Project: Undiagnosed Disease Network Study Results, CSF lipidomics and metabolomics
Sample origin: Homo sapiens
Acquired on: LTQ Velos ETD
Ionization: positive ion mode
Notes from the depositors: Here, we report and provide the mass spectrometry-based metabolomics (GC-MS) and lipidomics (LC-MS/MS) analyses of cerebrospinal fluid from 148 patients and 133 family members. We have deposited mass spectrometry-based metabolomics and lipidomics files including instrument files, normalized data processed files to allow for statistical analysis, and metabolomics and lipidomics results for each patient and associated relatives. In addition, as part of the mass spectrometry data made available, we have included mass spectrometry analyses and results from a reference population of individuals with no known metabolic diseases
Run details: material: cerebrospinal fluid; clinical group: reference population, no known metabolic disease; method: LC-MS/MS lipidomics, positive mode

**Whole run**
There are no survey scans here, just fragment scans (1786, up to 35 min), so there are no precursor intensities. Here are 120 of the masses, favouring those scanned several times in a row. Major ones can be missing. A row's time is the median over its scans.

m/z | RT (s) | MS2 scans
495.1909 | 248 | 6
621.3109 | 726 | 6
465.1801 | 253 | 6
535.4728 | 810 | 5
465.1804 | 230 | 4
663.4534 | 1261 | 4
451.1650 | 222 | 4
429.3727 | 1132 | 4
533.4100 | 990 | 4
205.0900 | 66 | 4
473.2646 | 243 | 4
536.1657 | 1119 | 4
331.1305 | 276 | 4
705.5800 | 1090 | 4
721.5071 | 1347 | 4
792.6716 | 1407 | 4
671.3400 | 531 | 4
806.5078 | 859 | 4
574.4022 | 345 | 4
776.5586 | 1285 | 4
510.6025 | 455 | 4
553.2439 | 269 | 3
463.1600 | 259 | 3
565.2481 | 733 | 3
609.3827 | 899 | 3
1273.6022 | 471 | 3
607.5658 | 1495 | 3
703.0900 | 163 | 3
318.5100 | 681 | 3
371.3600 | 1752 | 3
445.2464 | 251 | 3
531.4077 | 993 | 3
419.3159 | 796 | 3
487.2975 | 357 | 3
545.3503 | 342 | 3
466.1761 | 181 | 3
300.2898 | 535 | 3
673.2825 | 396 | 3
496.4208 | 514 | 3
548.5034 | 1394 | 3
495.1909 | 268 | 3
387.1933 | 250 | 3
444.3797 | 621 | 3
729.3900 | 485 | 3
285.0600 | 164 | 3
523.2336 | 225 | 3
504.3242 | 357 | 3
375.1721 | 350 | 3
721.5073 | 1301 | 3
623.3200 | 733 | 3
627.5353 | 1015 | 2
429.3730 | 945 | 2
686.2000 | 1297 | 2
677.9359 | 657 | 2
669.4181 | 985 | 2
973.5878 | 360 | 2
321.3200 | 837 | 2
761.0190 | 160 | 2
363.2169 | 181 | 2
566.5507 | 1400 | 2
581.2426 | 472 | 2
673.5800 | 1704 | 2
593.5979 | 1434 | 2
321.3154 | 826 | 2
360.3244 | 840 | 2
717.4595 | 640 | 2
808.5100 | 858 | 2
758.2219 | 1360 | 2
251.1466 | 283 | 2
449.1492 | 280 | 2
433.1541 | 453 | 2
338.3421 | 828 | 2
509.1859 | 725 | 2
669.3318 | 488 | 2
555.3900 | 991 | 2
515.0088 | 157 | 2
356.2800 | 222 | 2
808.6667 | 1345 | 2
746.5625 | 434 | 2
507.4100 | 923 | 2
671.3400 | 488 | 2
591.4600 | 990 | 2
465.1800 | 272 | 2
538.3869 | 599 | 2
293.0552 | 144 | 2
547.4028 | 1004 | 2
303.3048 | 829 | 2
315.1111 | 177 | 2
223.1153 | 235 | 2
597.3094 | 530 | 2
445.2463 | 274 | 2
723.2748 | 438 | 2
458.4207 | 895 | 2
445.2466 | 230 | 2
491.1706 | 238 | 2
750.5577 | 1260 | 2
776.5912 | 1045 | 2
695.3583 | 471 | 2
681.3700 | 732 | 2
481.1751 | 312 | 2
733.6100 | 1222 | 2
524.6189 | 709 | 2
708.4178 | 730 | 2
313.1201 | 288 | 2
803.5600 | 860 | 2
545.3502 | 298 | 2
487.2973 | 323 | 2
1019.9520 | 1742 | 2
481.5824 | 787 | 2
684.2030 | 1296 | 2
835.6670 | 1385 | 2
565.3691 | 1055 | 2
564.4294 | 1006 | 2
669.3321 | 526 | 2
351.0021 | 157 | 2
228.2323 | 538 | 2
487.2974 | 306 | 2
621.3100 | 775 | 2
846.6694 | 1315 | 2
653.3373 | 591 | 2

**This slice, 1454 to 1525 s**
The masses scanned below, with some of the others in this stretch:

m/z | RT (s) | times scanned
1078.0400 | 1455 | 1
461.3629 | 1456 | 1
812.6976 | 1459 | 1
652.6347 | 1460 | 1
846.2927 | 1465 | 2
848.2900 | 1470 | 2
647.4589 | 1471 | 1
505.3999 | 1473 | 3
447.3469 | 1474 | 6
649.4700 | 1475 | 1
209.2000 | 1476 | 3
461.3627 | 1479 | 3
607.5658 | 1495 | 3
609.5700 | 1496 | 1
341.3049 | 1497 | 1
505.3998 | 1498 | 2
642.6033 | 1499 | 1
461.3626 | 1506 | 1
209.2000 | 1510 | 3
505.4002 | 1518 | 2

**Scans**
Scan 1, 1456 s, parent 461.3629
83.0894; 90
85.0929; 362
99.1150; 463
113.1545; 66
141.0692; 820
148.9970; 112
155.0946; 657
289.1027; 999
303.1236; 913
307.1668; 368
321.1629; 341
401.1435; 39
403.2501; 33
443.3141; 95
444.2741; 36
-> Ion formula C29H49O4+; adduct and structure open. This scan alone may not settle the call. Much of the strong signal is not assigned to this ion.

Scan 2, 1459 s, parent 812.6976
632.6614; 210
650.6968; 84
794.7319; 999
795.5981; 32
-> Ion formula probably C48H94NO8+. Much of the strong signal is not assigned to this ion.

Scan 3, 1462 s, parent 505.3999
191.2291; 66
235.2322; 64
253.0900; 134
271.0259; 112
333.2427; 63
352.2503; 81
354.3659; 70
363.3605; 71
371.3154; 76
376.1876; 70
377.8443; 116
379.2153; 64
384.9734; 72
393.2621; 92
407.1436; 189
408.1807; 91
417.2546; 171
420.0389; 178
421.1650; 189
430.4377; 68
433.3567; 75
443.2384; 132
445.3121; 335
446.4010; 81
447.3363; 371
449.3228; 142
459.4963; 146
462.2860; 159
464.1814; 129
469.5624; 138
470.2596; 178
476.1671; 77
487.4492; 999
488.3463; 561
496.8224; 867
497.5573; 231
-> Ion formula probably C30H53N2O4+. This scan alone may not settle the call.

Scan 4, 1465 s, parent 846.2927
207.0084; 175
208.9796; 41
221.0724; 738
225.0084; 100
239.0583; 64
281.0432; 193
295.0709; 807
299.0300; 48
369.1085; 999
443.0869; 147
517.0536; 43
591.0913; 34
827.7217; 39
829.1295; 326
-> Likely siloxane background ion. This scan alone may not settle the call.

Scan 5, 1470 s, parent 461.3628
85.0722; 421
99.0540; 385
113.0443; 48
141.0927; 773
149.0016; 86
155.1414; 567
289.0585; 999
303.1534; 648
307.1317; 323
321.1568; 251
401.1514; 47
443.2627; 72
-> Ion formula C29H49O4+; adduct and structure open. This scan alone may not settle the call. Much of the strong signal is not assigned to this ion.

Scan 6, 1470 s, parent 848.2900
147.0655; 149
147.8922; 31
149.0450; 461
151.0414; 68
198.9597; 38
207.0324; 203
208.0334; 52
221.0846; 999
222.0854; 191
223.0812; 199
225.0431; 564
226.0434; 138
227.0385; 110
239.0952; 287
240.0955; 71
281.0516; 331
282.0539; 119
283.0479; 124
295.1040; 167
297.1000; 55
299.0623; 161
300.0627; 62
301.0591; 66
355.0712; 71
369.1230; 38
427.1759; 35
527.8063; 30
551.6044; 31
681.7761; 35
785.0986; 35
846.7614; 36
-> Low-mass fragments fit 149.0450 C5H9O5+, 147.0655 C6H11O4+.

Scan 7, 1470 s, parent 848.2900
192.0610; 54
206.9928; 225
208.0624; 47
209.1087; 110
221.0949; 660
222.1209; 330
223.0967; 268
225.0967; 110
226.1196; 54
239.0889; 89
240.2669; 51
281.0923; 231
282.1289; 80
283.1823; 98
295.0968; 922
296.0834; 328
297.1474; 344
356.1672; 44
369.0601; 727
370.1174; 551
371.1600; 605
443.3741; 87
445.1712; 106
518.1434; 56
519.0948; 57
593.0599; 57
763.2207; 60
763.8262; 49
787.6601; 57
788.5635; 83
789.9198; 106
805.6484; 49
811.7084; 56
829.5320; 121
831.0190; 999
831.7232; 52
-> Likely siloxane background ion. This scan alone may not settle the call.

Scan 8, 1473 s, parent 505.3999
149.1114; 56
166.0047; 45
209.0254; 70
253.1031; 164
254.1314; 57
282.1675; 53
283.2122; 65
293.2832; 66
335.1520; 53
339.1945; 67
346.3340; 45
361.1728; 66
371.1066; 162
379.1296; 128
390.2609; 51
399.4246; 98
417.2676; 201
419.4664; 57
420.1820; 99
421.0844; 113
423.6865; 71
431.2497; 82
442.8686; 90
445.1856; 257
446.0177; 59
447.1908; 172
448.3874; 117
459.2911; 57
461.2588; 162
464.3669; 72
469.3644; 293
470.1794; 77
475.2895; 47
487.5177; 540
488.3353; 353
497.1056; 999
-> Ion formula probably C30H53N2O4+. This scan alone may not settle the call. Much of the strong signal is not assigned to this ion.

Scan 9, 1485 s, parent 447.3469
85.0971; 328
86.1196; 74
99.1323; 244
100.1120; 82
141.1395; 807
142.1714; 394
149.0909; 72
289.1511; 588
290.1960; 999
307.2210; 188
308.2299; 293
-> Ion formula probably C28H47O4+. This scan alone may not settle the call. Much of the strong signal is not assigned to this ion.

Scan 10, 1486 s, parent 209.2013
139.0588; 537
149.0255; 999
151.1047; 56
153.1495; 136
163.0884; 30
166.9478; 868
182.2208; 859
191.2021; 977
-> Ion formula probably C13H25N2+. This scan alone may not settle the call. Much of the strong signal is not assigned to this ion.

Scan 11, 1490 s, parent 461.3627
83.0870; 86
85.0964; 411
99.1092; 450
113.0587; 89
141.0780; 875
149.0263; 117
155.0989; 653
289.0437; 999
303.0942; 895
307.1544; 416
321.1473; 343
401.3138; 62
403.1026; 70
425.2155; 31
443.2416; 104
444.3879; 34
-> Ion formula C29H49O4+; adduct and structure open. This scan alone may not settle the call. Much of the strong signal is not assigned to this ion.

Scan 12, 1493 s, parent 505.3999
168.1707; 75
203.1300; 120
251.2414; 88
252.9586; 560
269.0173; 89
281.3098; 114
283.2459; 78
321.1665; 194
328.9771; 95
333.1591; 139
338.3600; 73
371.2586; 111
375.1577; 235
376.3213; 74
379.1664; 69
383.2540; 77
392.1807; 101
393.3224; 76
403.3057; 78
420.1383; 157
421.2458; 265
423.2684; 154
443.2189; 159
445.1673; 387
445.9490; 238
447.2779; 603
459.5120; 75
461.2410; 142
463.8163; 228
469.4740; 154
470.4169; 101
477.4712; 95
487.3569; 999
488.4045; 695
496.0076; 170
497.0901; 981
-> Ion formula probably C30H53N2O4+. This scan alone may not settle the call.

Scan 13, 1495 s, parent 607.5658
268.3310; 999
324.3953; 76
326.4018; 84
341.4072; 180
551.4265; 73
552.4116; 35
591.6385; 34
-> Ion formula C39H75O4+; adduct and structure open. This scan alone may not settle the call. Much of the strong signal is not assigned to this ion.

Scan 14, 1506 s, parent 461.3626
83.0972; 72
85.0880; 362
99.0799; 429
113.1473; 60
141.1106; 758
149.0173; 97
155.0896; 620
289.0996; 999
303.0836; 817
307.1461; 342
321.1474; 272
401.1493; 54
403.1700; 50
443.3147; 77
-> Ion formula C29H49O4+; adduct and structure open. This scan alone may not settle the call. Much of the strong signal is not assigned to this ion.

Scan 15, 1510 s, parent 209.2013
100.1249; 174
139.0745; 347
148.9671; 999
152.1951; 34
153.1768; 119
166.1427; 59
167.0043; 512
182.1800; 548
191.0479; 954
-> Ion formula C13H25N2+; adduct and structure open. This scan alone may not settle the call. Much of the strong signal is not assigned to this ion.

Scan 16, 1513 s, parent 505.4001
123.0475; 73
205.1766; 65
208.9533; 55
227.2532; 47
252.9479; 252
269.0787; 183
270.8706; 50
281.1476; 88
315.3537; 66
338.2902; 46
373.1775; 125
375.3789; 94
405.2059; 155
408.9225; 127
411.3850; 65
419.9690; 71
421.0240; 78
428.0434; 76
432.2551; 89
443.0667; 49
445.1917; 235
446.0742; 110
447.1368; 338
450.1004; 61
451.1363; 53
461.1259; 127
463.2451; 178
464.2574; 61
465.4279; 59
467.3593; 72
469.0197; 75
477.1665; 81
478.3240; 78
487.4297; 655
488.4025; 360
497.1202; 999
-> Ion formula probably C30H53N2O4+. This scan alone may not settle the call. Much of the strong signal is not assigned to this ion.

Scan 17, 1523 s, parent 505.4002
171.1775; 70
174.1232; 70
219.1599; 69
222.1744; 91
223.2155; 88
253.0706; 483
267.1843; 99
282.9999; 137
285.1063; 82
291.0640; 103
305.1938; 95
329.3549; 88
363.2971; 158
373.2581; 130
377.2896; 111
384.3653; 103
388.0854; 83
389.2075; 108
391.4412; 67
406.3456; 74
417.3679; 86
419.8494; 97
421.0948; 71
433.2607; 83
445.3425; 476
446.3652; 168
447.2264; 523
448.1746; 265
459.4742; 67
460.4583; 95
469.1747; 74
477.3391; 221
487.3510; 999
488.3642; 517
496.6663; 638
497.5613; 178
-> Ion formula probably C30H53N2O4+. This scan alone may not settle the call. Much of the strong signal is not assigned to this ion.

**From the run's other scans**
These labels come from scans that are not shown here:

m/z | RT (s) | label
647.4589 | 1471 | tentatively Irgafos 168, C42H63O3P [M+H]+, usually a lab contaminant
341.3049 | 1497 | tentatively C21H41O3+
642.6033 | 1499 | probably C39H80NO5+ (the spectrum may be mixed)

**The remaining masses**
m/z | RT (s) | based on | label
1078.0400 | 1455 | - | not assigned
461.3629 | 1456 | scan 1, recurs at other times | probably C29H49O4+ (the spectrum may be mixed) (perhaps background, or a peak's tail)
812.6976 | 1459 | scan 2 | tentatively C48H94NO8+ (the spectrum may be mixed)
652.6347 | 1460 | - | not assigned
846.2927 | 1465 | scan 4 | probably a siloxane background ion
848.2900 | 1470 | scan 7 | probably a siloxane background ion
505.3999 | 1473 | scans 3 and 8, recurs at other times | tentatively C30H53N2O4+ (perhaps background, or a peak's tail)
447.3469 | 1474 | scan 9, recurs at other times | tentatively C28H47O4+ (the spectrum may be mixed) (perhaps background, or a peak's tail)
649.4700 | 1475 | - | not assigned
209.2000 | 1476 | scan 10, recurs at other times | tentatively C13H25N2+ (the spectrum may be mixed) (perhaps background, or a peak's tail)
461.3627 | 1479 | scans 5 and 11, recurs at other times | probably C29H49O4+ (the spectrum may be mixed) (perhaps background, or a peak's tail)
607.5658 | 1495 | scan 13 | probably C39H75O4+ (the spectrum may be mixed)
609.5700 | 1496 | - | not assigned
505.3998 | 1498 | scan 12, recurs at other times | tentatively C30H53N2O4+ (perhaps background, or a peak's tail)
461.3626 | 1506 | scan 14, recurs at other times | probably C29H49O4+ (the spectrum may be mixed) (perhaps background, or a peak's tail)
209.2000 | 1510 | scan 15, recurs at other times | probably C13H25N2+ (the spectrum may be mixed) (perhaps background, or a peak's tail)
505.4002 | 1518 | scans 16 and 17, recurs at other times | tentatively C30H53N2O4+ (the spectrum may be mixed) (perhaps background, or a peak's tail)